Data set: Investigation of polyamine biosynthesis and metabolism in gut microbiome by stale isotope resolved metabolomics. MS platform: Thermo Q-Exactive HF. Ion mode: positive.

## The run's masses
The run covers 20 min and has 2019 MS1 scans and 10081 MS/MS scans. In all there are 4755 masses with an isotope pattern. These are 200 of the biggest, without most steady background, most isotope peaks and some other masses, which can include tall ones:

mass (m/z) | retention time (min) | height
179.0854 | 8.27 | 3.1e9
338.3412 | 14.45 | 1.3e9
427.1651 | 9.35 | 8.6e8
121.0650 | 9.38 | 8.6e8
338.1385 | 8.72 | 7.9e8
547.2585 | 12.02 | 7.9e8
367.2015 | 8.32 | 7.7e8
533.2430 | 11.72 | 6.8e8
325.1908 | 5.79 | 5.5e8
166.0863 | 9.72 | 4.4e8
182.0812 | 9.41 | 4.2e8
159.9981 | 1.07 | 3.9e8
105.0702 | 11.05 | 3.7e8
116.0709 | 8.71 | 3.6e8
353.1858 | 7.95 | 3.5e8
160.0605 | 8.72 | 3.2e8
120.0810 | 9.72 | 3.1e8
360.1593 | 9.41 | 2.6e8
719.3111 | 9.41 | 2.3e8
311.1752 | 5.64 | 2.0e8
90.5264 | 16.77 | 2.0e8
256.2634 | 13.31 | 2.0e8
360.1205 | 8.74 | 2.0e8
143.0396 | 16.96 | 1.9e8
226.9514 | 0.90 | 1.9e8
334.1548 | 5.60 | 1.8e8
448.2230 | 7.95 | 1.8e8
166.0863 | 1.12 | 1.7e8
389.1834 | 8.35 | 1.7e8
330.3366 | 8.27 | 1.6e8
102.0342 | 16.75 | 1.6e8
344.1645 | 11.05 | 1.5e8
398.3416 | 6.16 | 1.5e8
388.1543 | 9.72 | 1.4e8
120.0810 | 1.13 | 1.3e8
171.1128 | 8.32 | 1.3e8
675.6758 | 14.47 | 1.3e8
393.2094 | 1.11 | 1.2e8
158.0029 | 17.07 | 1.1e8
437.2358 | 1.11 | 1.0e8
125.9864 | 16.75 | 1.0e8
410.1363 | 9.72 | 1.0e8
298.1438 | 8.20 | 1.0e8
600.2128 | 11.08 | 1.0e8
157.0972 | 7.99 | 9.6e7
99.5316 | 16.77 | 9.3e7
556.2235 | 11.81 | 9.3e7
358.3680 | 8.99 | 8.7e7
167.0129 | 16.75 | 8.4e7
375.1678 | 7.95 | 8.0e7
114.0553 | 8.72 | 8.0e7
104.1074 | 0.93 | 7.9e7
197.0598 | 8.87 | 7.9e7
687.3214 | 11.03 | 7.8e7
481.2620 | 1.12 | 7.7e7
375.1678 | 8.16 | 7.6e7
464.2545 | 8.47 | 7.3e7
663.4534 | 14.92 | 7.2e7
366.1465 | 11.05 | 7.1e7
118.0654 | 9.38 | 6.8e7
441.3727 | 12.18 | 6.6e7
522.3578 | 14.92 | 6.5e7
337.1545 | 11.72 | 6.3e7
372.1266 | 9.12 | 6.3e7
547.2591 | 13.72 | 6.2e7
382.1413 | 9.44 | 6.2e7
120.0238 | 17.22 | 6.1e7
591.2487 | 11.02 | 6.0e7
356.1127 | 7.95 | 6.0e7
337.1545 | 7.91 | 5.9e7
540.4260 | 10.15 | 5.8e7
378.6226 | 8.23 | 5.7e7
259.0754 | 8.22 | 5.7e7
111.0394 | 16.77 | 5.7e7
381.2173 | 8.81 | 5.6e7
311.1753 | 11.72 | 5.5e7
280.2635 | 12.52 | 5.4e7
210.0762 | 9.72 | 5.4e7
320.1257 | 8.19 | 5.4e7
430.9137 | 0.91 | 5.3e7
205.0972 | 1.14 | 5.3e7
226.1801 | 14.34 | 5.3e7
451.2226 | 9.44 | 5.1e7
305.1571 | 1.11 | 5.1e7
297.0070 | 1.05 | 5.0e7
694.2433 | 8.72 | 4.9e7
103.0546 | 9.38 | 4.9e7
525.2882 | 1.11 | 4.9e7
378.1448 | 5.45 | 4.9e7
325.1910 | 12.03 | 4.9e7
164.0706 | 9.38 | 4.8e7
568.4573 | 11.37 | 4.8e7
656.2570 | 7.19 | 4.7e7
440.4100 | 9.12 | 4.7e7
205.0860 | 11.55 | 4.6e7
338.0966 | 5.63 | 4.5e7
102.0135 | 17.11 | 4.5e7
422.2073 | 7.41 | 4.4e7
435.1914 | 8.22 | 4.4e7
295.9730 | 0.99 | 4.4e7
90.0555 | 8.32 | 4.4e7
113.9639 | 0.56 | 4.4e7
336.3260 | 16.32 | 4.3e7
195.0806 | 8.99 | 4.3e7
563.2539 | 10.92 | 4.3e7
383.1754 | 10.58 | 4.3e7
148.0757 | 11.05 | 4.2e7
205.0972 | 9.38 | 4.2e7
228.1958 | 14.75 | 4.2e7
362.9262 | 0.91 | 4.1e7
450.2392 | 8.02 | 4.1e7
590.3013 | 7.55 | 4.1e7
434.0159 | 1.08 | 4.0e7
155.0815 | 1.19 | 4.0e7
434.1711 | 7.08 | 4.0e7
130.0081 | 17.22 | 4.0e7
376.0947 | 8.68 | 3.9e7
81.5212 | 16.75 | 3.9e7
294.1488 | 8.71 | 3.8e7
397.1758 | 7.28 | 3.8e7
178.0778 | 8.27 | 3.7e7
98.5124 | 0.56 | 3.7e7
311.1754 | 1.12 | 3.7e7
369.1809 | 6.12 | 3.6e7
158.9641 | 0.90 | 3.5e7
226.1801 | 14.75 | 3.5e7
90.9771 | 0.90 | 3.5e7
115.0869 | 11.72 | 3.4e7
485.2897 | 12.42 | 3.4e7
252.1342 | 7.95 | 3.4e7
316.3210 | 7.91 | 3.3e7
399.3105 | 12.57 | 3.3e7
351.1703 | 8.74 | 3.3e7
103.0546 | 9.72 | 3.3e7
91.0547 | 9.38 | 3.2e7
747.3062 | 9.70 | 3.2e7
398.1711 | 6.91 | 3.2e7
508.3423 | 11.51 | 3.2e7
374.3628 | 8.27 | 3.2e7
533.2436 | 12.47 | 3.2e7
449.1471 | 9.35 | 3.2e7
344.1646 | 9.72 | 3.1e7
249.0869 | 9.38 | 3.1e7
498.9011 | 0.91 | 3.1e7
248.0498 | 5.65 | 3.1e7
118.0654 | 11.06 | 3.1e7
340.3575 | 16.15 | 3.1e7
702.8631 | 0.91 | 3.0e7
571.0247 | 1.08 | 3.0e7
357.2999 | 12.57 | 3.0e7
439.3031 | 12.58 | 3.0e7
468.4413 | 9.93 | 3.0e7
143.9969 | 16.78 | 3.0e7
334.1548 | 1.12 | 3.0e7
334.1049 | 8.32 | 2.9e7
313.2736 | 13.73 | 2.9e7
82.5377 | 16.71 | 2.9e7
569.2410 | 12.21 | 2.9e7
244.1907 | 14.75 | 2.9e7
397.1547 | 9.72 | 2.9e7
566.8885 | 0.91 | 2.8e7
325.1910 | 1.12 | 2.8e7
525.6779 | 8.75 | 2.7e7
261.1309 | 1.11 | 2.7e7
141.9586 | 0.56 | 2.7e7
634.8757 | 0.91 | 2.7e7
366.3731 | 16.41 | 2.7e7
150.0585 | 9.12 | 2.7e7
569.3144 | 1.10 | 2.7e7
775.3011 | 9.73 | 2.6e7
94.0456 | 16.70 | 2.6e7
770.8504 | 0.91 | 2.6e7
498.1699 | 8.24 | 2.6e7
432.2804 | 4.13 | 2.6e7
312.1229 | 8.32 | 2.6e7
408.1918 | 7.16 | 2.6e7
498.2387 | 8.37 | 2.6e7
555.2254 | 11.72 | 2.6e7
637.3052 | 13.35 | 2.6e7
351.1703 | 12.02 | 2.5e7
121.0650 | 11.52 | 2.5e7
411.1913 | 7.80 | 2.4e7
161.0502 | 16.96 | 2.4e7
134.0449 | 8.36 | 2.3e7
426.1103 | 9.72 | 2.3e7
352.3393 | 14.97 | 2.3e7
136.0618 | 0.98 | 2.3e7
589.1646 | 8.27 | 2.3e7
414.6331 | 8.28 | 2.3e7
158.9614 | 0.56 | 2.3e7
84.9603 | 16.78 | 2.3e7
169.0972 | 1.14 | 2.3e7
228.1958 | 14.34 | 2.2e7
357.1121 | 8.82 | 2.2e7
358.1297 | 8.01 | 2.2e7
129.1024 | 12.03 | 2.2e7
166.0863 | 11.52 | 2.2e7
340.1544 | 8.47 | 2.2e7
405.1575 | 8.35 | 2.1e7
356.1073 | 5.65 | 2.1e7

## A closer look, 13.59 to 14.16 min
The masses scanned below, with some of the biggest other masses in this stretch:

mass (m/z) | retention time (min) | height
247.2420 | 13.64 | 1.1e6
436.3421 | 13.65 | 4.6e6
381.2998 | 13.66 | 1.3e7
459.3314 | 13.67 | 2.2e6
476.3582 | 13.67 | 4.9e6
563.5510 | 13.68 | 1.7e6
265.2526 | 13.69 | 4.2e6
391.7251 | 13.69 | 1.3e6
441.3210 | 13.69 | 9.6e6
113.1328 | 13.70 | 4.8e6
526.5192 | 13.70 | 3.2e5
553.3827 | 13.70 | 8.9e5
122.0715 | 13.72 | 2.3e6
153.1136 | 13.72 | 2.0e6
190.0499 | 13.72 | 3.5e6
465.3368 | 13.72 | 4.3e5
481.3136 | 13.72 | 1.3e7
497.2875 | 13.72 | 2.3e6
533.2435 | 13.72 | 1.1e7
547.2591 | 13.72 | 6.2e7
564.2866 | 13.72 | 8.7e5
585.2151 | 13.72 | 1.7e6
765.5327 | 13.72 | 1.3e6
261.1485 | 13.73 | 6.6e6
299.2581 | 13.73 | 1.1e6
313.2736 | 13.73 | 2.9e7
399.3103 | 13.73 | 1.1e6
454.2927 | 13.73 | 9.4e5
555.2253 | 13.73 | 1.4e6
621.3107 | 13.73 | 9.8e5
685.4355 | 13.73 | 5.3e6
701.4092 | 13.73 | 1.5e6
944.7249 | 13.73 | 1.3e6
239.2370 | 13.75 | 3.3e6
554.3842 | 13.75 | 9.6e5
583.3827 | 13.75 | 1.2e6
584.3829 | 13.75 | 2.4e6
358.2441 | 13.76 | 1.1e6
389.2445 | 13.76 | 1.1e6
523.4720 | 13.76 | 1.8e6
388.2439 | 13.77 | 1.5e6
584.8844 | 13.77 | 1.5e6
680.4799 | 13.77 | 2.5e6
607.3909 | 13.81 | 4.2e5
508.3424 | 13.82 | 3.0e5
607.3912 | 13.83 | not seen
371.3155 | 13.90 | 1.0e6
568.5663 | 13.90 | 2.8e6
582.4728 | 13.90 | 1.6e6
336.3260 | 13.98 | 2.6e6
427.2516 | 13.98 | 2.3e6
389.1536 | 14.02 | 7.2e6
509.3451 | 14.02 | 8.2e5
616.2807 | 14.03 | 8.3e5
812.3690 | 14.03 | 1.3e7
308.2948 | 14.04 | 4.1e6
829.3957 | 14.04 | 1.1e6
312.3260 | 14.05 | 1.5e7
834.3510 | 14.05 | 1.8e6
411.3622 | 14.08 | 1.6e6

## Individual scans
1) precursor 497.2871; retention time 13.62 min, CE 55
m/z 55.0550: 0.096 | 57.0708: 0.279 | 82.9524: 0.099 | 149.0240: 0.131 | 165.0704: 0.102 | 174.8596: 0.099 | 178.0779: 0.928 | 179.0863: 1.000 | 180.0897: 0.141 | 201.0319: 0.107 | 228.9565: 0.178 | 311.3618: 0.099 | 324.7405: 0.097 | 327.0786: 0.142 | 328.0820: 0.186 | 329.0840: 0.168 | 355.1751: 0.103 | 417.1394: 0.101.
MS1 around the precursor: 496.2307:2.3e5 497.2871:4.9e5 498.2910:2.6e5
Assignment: Ion C25H46KO7+, likely [M+K]+ of C25H46O7; structure open. This ion alone may not settle the call. (p = 0.92).
Peak assignments: 201.0319: C10H10KO2+ | 179.0863: C14H11+ | 178.0779: C14H10+• | 165.0704: C13H9+ | 149.0240: C8H5O3+ | 82.9524: CKO2+ | 57.0708: C4H9+ | 55.0550: C4H7+

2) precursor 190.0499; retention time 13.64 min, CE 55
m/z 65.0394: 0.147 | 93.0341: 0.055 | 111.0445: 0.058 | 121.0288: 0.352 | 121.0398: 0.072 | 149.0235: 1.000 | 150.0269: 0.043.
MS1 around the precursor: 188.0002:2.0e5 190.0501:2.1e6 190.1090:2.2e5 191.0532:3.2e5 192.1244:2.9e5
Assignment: The ion is C10H8NO3+. (p = 0.99).
Peak assignments: 149.0235: C8H5O3+ loss of C2H3N | 121.0288: C7H5O2+ loss of C3H3NO | 93.0341: C6H5O+ loss of C4H3NO2 | 65.0394: C5H5+ loss of C5H3NO3

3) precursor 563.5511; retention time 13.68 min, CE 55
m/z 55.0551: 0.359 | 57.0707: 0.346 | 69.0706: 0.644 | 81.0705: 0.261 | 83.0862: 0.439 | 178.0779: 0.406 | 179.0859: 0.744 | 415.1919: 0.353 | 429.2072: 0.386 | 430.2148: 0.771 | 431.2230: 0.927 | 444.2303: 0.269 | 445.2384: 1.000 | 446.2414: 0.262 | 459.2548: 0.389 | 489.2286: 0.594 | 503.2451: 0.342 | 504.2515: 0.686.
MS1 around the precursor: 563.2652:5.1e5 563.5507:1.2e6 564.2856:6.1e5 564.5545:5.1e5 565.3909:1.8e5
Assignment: The ion is C36H71N2O2+. This scan alone may not settle the call. Some main peaks are unassigned, so the spectrum may be mixed.

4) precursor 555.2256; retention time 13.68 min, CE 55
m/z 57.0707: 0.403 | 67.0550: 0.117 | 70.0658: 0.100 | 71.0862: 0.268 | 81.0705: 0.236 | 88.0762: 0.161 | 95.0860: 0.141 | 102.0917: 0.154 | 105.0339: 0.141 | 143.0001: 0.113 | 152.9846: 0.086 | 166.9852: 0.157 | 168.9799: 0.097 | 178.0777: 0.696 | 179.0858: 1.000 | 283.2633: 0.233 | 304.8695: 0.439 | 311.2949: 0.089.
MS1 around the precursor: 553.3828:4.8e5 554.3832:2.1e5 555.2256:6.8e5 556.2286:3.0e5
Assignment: Ion C34H32N2NaO4+, likely [M+Na]+ of C34H32N2O4; structure open. This ion alone may not settle the call. (p = 0.87).
Peak assignments: 179.0858: C14H11+ | 178.0777: C14H10+• | 105.0339: C7H5O+ | 102.0917: C5H12NO+ | 95.0860: C7H11+ | 88.0762: C4H10NO+ | 81.0705: C6H9+ | 71.0862: C5H11+ | 70.0658: C4H8N+ | 67.0550: C5H7+ | 57.0707: C4H9+

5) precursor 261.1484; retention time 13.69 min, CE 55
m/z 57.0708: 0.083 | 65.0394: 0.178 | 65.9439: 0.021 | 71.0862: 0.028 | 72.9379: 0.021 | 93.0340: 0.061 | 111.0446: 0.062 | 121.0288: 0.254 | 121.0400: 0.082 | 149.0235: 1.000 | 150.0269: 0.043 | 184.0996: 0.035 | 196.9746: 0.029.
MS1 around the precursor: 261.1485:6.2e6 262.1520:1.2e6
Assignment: Tentatively MEHP, CCCCC(CC)COC(=O)c1ccccc1C(=O)O (C16H22O4, [M+H-H2O]+). (p = 0.63).
Candidates for C16H22O4 [M+H-H2O]+, with the chance of each: MEHP, CCCCC(CC)COC(=O)c1ccccc1C(=O)O (0.63) | Octyl hydrogen phthalate, CCCCCCCCOC(=O)c1ccccc1C(=O)O (0.09) | something else (0.28)
Peak assignments: 149.0235: C8H5O3+ loss of C8H16 | 121.0288: C7H5O2+ loss of C9H16O | 111.0446: C6H7O2+ loss of C10H14O | 93.0340: C6H5O+ loss of C10H16O2 | 65.0394: C5H5+ loss of C11H16O3 | 57.0708: C4H9+

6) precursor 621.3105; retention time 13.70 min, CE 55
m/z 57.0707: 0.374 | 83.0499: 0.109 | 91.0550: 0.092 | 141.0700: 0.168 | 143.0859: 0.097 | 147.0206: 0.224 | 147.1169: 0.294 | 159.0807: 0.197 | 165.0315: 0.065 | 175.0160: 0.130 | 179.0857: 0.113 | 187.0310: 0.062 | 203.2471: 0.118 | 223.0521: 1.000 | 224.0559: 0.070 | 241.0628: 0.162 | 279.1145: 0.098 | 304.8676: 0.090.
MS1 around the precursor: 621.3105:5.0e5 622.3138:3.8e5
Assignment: [M+H]+ of C33H50O7P2; a weak lead is CC(C)(C)c1ccc(OP2OCC3(CO2)COP(=O)(Oc2ccc(C(C)(C)C)cc2C(C)(C)C)OC3)c(C(C)(C)C)c1 or something close to it. (p = 0.51).
Candidates for C33H50O7P2 [M+H]+, with the chance of each: CC(C)(C)c1ccc(OP2OCC3(CO2)COP(=O)(Oc2ccc(C(C)(C)C)cc2C(C)(C)C)OC3)c(C(C)(C)C)c1 (0.18) | CC(C)(C)c1ccc(OP2(=O)OCC3(CO2)COP(=O)(c2ccc(C(C)(C)C)cc2C(C)(C)C)OC3)c(C(C)(C)C)c1 (in silico) (0.03) | something else (0.79)
Peak assignments: 241.0628: C11H14O4P+ | 223.0521: C11H12O3P+ | 179.0857: C14H11+ | 175.0160: C6H8O4P+ | 165.0315: C5H10O4P+ | 159.0807: C11H11O+ | 147.1169: C11H15+ | 147.0206: C5H8O3P+ | 143.0859: C11H11+ | 141.0700: C11H9+ | 91.0550: C7H7+ | 83.0499: C5H7O+ | 57.0707: C4H9+

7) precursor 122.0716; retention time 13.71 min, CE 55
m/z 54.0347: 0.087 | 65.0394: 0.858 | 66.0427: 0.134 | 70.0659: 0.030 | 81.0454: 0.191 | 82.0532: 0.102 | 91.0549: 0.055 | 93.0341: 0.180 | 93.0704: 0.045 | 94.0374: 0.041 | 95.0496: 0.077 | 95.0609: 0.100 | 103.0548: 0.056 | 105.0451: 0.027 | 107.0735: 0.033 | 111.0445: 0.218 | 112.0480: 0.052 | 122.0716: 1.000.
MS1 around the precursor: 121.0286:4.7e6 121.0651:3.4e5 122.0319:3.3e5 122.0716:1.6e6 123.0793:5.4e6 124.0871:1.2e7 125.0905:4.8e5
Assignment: Ion formula probably C6H8N3+. (p = 0.66).
Peak assignments: 122.0716: C6H8N3+ precursor | 95.0609: C5H7N2+ loss of HCN | 81.0454: C4H5N2+ loss of C2H3N | 65.0394: C5H5+ loss of CH3N3 | 54.0347: C3H4N+ loss of C3H4N2

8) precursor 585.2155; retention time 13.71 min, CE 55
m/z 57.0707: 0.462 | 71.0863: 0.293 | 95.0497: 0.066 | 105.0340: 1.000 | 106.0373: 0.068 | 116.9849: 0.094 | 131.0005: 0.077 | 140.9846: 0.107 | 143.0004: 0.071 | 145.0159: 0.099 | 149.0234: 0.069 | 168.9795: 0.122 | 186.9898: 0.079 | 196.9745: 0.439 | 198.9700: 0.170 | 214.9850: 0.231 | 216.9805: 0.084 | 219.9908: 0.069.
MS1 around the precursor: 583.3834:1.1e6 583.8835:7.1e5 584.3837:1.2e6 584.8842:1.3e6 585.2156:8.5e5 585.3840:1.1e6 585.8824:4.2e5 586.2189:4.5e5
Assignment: Ion C35H34KN2O4+, likely [M+K]+ of C35H34N2O4; structure open. This ion alone may not settle the call. (p = 0.81) The spectrum may be mixed.
Peak assignments: 149.0234: C8H5O3+ | 145.0159: C6H6KN2+ | 143.0004: C6H4KN2+ | 131.0005: C5H4KN2+ | 116.9849: C4H2KN2+ | 105.0340: C7H5O+ | 95.0497: C6H7O+ | 71.0863: C5H11+ | 57.0707: C4H9+

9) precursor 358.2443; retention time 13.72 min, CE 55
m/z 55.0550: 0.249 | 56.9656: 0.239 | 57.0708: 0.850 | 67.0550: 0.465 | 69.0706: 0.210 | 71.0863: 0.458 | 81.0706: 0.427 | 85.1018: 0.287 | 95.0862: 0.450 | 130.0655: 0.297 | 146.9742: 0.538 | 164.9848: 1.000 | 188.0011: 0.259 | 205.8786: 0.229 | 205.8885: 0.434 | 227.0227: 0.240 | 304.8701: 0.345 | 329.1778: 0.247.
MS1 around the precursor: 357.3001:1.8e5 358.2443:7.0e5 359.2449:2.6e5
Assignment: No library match. Formula: undetermined. Low-mass fragments fit 130.0655 C9H8N+, 95.0862 C7H11+, 85.1018 C6H13+, 81.0706 C6H9+, 69.0706 C5H9+. Possible markers: 130.0655 (indole methylene).

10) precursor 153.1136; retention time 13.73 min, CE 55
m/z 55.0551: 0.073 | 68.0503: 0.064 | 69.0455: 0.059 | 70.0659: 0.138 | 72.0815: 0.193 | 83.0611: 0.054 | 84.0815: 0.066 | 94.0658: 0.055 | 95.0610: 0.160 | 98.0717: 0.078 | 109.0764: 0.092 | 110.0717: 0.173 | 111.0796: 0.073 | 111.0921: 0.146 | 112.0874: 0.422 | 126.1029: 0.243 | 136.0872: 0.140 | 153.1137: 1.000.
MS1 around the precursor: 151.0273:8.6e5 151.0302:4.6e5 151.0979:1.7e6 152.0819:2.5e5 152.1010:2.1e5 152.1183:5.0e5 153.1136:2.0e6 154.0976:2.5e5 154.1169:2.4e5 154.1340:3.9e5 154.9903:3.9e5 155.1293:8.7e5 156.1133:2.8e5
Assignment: The ion is C7H13N4+. (p = 0.99).
Peak assignments: 153.1137: C7H13N4+ precursor | 136.0872: C7H10N3+ loss of NH3 | 126.1029: C6H12N3+ loss of HCN | 112.0874: C5H10N3+ loss of C2H3N | 111.0921: C6H11N2+ loss of CH2N2 | 110.0717: C5H8N3+ loss of C2H5N | 109.0764: C6H9N2+ loss of CH4N2 | 98.0717: C4H8N3+ loss of C3H5N | 95.0610: C5H7N2+ loss of C2H6N2 | 94.0658: C6H8N+ loss of CH5N3 | 84.0815: C5H10N+ loss of C2H3N3 | 83.0611: C4H7N2+ loss of C3H6N2 | 72.0815: C4H10N+ loss of C3H3N3 | 70.0659: C4H8N+ loss of C3H5N3 | 69.0455: C3H5N2+ loss of C4H8N2 | 68.0503: C4H6N+ loss of C3H7N3 | 55.0551: C4H7+ loss of C3H6N4

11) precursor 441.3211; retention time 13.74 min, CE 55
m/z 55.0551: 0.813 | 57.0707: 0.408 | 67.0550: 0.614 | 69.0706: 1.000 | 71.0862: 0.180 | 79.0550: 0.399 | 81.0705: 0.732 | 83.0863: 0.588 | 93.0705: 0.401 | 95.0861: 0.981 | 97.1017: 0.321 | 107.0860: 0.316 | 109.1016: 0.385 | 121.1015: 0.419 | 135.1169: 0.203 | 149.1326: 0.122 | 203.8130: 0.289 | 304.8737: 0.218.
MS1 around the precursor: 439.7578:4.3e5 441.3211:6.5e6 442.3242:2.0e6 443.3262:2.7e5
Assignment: Ion C25H45O6+, likely [M+H]+ of C25H44O6; structure open. (p = 0.83).
Peak assignments: 149.1326: C11H17+ | 135.1169: C10H15+ | 121.1015: C9H13+ | 109.1016: C8H13+ | 107.0860: C8H11+ | 97.1017: C7H13+ | 95.0861: C7H11+ | 93.0705: C7H9+ | 83.0863: C6H11+ | 81.0705: C6H9+ | 79.0550: C6H7+ | 71.0862: C5H11+ | 69.0706: C5H9+ | 67.0550: C5H7+ | 57.0707: C4H9+ | 55.0551: C4H7+

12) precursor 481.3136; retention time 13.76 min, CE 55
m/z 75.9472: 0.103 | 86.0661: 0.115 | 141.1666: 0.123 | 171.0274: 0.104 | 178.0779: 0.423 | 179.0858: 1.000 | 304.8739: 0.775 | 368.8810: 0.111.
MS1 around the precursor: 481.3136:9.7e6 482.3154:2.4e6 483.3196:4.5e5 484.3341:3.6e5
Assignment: Comes out with scan 1, and together they fit one molecule, C25H46O7, as [M+K]+ there and [M+Na]+ here. That would make the ion C25H46NaO7+.
Peak assignments: 179.0858: C14H11+ | 178.0779: C14H10+• | 171.0274: C5H8NaO5+

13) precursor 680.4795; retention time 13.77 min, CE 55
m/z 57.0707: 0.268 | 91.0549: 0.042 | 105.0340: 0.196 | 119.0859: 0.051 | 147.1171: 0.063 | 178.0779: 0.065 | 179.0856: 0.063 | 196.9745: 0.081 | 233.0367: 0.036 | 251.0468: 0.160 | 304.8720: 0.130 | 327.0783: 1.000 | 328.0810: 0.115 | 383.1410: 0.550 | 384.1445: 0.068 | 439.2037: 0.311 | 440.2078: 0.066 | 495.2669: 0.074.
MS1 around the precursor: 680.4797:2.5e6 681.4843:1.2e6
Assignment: Ion C42H67NO4P+, likely [M+NH4]+ of C42H63O4P; structure open. (p = 0.80).
Candidates for C42H63O4P [M+NH4]+, with the chance of each: Tris(2,4-di-tert-butylphenyl)phosphate, CC(C)(C)c1ccc(OP(=O)(Oc2ccc(C(C)(C)C)cc2C(C)(C)C)Oc2ccc(C(C)(C)C)cc2C(C)(C)C)c(C(C)(C)C)c1 (0.24) | tris[2-(2,4,4-trimethylpentan-2-yl)phenyl] phosphate, CC(C)(C)CC(C)(C)c1ccccc1OP(=O)(Oc1ccccc1C(C)(C)CC(C)(C)C)Oc1ccccc1C(C)(C)CC(C)(C)C (0.04) | tris[4-(2,4,4-trimethylpentan-2-yl)phenyl] phosphate, CC(C)(C)CC(C)(C)c1ccc(OP(=O)(Oc2ccc(C(C)(C)CC(C)(C)C)cc2)Oc2ccc(C(C)(C)CC(C)(C)C)cc2)cc1 (0.03) | something else (0.69)
Peak assignments: 495.2669: C30H40O4P+ loss of C12H27N | 439.2037: C26H32O4P+ | 383.1410: C22H24O4P+ | 327.0783: C18H16O4P+ | 251.0468: C12H12O4P+ | 179.0856: C14H11+ | 147.1171: C11H15+ | 119.0859: C9H11+ | 105.0340: C7H5O+ | 91.0549: C7H7+ | 57.0707: C4H9+

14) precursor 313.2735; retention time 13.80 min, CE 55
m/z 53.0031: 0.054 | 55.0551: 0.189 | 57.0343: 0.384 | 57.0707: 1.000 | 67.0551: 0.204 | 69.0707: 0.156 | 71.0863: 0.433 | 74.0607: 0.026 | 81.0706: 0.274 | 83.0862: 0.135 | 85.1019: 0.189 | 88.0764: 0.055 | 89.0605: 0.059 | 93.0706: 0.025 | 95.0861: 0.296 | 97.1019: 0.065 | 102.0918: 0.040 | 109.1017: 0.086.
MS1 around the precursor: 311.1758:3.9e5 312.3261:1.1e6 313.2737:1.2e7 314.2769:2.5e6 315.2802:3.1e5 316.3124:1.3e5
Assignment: A weak lead: MG 16:0, C19H38O4, [M+H-H2O]+. (p = 0.58).
Peak assignments: 109.1017: C8H13+ | 97.1019: C7H13+ | 95.0861: C7H11+ | 85.1019: C6H13+ | 83.0862: C6H11+ | 81.0706: C6H9+ | 71.0863: C5H11+ | 69.0707: C5H9+ | 67.0551: C5H7+ | 57.0707: C4H9+ | 57.0343: C3H5O+ | 55.0551: C4H7+ | 53.0031: C3HO+

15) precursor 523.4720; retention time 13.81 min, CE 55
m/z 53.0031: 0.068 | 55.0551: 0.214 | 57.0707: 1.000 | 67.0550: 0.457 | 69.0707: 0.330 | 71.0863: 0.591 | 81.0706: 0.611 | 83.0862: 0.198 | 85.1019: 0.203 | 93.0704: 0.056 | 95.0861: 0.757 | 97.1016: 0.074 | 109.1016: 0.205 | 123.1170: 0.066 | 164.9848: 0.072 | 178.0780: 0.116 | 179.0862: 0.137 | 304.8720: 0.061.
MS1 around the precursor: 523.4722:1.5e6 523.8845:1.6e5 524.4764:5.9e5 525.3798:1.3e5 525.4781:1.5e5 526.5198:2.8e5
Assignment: Ion C33H63O4+, likely [M+H-H2O]+ of C33H64O5; structure open. This scan alone may not settle the call. (p = 0.87).
Peak assignments: 123.1170: C9H15+ | 109.1016: C8H13+ | 97.1016: C7H13+ | 95.0861: C7H11+ | 93.0704: C7H9+ | 85.1019: C6H13+ | 83.0862: C6H11+ | 81.0706: C6H9+ | 71.0863: C5H11+ | 69.0707: C5H9+ | 67.0550: C5H7+ | 57.0707: C4H9+ | 55.0551: C4H7+ | 53.0031: C3HO+

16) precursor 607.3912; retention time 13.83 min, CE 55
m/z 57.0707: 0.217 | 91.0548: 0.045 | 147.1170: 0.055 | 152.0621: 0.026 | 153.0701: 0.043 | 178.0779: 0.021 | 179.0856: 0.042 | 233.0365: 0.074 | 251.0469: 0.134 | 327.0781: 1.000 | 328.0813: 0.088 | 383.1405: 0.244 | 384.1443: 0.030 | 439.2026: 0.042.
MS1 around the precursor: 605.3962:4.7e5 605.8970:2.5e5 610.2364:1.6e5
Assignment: Ion C38H56O4P+, likely [M+H]+ of C38H55O4P; structure open.

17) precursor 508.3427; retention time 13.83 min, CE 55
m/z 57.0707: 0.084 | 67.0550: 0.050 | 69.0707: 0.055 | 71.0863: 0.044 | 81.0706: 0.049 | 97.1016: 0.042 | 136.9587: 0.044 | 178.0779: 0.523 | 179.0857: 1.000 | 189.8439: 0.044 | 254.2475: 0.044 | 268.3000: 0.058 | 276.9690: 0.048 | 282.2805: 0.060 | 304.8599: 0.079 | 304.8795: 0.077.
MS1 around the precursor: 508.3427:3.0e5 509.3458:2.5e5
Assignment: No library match. Formula: undetermined.

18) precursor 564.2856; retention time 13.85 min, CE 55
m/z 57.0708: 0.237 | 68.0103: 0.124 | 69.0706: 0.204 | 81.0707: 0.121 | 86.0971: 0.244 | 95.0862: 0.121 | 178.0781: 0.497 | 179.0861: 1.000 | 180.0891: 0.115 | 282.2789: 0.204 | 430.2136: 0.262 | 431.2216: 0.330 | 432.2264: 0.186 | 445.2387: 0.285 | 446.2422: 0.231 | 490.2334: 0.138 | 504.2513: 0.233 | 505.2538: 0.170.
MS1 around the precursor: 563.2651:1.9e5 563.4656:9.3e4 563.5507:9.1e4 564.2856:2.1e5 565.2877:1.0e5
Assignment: Ion formula probably C35H38N3O4+. (p = 0.59).
Candidates for C35H37N3O4 [M+H]+, with the chance of each: CCN(CCNc1ccc(OC)cc1)C(=O)C(Cc1ccccc1)NC(=O)OCC1c2ccccc2-c2ccccc21 (0.14) | something else (0.86)
Peak assignments: 445.2387: C29H33O4+ loss of C6H5N3 | 431.2216: C26H29N3O3+• | 430.2136: C26H28N3O3+ loss of C9H10O | 179.0861: C14H11+ | 178.0781: C14H10+• | 95.0862: C7H11+ | 86.0971: C5H12N+ | 81.0707: C6H9+ | 69.0706: C5H9+ | 57.0708: C4H9+

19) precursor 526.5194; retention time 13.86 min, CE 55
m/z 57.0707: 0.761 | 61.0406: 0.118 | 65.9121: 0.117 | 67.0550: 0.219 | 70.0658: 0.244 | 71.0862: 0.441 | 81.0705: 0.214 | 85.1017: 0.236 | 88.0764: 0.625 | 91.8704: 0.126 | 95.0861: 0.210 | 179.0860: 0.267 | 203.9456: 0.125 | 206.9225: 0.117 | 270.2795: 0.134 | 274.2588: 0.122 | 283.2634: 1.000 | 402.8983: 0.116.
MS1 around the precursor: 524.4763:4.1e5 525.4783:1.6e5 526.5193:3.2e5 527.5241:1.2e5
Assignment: Ion formula probably C33H68NO3+. (p = 0.64).
Peak assignments: 283.2634: C18H35O2+ | 270.2795: C17H36NO+ | 95.0861: C7H11+ | 85.1017: C6H13+ | 81.0705: C6H9+ | 71.0862: C5H11+ | 67.0550: C5H7+ | 57.0707: C4H9+

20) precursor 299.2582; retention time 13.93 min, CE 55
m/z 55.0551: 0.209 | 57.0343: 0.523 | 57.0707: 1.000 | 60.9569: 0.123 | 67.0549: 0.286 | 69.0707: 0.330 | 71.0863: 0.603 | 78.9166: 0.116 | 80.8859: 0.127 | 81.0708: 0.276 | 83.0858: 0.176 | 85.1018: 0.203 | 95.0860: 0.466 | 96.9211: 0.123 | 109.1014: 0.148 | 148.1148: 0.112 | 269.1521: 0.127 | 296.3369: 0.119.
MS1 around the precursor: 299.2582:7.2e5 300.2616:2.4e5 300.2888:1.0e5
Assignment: A weak lead: MG 15:0, C18H36O4, [M+H-H2O]+. (p = 0.50).
Peak assignments: 109.1014: C8H13+ loss of C10H22O3 | 95.0860: C7H11+ | 85.1018: C6H13+ | 83.0858: C6H11+ | 81.0708: C6H9+ | 71.0863: C5H11+ | 69.0707: C5H9+ | 67.0549: C5H7+ | 57.0707: C4H9+ | 57.0343: C3H5O+ | 55.0551: C4H7+

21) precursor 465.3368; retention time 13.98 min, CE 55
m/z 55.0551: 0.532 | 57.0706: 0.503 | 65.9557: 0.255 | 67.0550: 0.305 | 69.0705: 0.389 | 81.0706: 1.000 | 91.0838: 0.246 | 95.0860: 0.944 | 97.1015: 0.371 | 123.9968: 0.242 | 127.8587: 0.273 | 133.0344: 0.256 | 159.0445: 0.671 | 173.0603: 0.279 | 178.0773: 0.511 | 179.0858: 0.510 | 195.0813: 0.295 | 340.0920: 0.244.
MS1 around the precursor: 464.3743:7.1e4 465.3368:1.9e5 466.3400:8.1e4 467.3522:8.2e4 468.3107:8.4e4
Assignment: Ion formula probably C31H45O3+. (p = 0.61).
Peak assignments: 195.0813: C14H11O+ | 179.0858: C14H11+ | 173.0603: C11H9O2+ | 159.0445: C10H7O2+ | 97.1015: C7H13+ | 95.0860: C7H11+ | 81.0706: C6H9+ | 69.0705: C5H9+ | 67.0550: C5H7+ | 57.0706: C4H9+ | 55.0551: C4H7+

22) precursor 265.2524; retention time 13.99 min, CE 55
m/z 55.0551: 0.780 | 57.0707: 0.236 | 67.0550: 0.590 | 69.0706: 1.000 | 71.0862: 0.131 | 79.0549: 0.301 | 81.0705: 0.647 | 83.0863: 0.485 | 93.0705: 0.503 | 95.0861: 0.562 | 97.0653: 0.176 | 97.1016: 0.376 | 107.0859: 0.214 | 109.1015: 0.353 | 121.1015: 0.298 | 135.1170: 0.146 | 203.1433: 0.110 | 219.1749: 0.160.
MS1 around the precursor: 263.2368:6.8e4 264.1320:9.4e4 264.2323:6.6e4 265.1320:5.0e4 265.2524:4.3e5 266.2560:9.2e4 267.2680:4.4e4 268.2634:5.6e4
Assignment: The ion is C18H33O+. (p = 1.00).
Peak assignments: 135.1170: C10H15+ loss of C8H18O | 121.1015: C9H13+ loss of C9H20O | 109.1015: C8H13+ loss of C10H20O | 107.0859: C8H11+ loss of C10H22O | 97.1016: C7H13+ loss of C11H20O | 97.0653: C6H9O+ loss of C12H24 | 95.0861: C7H11+ loss of C11H22O | 93.0705: C7H9+ loss of C11H24O | 83.0863: C6H11+ loss of C12H22O | 81.0705: C6H9+ loss of C12H24O | 79.0549: C6H7+ loss of C12H26O | 71.0862: C5H11+ loss of C13H22O | 69.0706: C5H9+ loss of C13H24O | 67.0550: C5H7+ loss of C13H26O | 57.0707: C4H9+ | 55.0551: C4H7+

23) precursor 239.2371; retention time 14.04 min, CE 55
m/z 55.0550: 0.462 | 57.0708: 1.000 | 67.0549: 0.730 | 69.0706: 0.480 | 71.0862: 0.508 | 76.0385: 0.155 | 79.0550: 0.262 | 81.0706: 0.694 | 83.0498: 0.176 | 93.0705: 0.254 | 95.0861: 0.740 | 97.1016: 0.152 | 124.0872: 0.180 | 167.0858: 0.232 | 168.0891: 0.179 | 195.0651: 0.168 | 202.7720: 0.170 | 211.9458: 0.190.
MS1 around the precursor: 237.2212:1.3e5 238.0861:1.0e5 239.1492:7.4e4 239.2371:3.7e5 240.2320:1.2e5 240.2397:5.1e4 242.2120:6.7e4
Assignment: The ion is C16H31O+. (p = 1.00).
Peak assignments: 97.1016: C7H13+ loss of C9H18O | 95.0861: C7H11+ loss of C9H20O | 93.0705: C7H9+ | 83.0498: C5H7O+ loss of C11H24 | 81.0706: C6H9+ loss of C10H22O | 79.0550: C6H7+ | 71.0862: C5H11+ loss of C11H20O | 69.0706: C5H9+ loss of C11H22O | 67.0549: C5H7+ loss of C11H24O | 57.0708: C4H9+ loss of C12H22O | 55.0550: C4H7+ loss of C12H24O

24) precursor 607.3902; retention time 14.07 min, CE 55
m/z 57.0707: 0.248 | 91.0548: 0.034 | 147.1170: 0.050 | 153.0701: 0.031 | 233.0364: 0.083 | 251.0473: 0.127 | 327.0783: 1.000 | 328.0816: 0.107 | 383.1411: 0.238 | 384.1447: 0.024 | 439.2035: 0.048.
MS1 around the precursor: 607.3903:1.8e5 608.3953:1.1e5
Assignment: Ion C38H56O4P+, likely [M+H]+ of C38H55O4P; structure open. (p = 0.80).
Candidates for C38H55O4P [M+H]+, with the chance of each: CC(C)(C)c1ccc(OP(=O)(Oc2ccc(C(C)(C)C)cc2C(C)(C)C)Oc2ccc(C(C)(C)C)cc2C(C)(C)C)cc1 (in silico) (0.19) | something else (0.81)
Peak assignments: 383.1411: C22H24O4P+ | 327.0783: C18H16O4P+ | 251.0473: C12H12O4P+ | 233.0364: C12H10O3P+ | 147.1170: C11H15+ | 57.0707: C4H9+

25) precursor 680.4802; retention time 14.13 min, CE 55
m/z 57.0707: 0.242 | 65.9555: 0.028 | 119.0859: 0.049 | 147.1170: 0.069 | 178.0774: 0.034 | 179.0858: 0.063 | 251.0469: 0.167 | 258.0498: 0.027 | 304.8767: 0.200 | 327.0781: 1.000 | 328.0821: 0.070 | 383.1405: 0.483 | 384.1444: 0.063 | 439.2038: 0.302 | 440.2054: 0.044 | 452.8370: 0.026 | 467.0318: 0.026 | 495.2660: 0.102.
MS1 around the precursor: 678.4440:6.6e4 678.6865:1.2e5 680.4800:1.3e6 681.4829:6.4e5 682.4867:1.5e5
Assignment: Ion C42H67NO4P+, likely [M+NH4]+ of C42H63O4P; structure open.

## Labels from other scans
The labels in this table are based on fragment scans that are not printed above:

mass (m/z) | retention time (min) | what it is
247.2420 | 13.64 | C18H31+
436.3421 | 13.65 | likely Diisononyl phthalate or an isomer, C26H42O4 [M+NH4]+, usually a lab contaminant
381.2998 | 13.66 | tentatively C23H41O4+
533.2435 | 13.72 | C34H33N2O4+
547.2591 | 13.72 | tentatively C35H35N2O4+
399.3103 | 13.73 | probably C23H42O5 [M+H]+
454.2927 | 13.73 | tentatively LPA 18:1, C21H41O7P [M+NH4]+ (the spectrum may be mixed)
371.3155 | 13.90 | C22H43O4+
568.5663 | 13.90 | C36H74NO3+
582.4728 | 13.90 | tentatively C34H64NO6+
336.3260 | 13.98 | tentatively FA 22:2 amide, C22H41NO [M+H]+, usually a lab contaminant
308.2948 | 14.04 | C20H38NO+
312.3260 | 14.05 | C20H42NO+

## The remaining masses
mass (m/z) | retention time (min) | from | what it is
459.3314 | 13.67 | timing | probably [M+H]+ of the molecule that gives 481.3136 (C25H46O7)
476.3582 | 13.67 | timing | probably [M+NH4]+ of the molecule that gives 481.3136 (C25H46O7)
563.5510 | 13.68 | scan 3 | probably C36H71N2O2+ (the spectrum may be mixed)
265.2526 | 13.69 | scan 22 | C18H33O+
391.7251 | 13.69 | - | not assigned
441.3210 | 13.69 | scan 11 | probably C25H44O6 [M+H]+
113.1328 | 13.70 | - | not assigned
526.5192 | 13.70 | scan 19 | tentatively C33H68NO3+
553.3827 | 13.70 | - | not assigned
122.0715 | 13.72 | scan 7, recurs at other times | tentatively C6H8N3+ (perhaps background, or a peak's tail)
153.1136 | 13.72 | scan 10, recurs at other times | C7H13N4+ (perhaps background, or a peak's tail)
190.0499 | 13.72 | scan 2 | C10H8NO3+
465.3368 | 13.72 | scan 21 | tentatively C31H45O3+
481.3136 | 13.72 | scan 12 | probably C25H46O7 [M+Na]+
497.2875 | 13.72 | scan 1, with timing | probably [M+K]+ of the molecule that gives 481.3136 (C25H46O7)
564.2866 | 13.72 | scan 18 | tentatively C35H38N3O4+
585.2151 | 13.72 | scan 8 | probably C35H34N2O4 [M+K]+ (the spectrum may be mixed)
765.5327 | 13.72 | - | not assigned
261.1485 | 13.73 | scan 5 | tentatively MEHP, C16H22O4 [M+H-H2O]+, usually a lab contaminant
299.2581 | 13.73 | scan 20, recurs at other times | tentatively MG 15:0, C18H36O4 [M+H-H2O]+ (perhaps background, or a peak's tail)
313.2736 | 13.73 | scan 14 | tentatively MG 16:0, C19H38O4 [M+H-H2O]+
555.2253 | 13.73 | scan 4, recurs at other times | probably C34H32N2O4 [M+Na]+ (perhaps background, or a peak's tail)
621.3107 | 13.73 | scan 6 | tentatively CC(C)(C)c1ccc(OP2OCC3(CO2)COP(=O)(Oc2ccc(C(C)(C)C)cc2C(C)(C)C)OC3)c(C(C)(C)C)c1 or an isomer, C33H50O7P2 [M+H]+, usually a lab contaminant
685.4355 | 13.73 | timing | probably [M+Na]+ of the molecule that gives 680.4799 (C42H63O4P)
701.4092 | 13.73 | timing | probably [M+K]+ of the molecule that gives 680.4799 (C42H63O4P)
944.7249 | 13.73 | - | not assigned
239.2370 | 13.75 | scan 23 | C16H31O+
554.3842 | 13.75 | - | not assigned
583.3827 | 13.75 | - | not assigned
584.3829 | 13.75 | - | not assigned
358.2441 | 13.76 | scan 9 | not assigned
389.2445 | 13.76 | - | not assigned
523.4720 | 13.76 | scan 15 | probably C33H64O5 [M+H-H2O]+
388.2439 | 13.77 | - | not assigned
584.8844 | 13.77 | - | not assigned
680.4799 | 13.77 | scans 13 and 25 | probably C42H63O4P [M+NH4]+
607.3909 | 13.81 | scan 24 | probably C38H55O4P [M+H]+
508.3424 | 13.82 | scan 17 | not assigned
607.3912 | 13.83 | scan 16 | probably C38H55O4P [M+H]+ (not in the survey scan, so doubtful)
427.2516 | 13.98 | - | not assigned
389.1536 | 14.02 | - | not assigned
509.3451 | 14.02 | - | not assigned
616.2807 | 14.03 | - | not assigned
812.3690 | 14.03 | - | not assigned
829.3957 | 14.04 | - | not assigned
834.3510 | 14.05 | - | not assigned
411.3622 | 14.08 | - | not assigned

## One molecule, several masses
- At 13.72 min, 4 masses probably come from one molecule, C25H46O7: 481.3136 [M+Na]+, 459.3314 [M+H]+, 476.3582 [M+NH4]+ and 497.2875 [M+K]+.
- At 13.77 min, 3 masses probably come from one molecule, C42H63O4P: 680.4799 [M+NH4]+, 685.4355 [M+Na]+ and 701.4092 [M+K]+.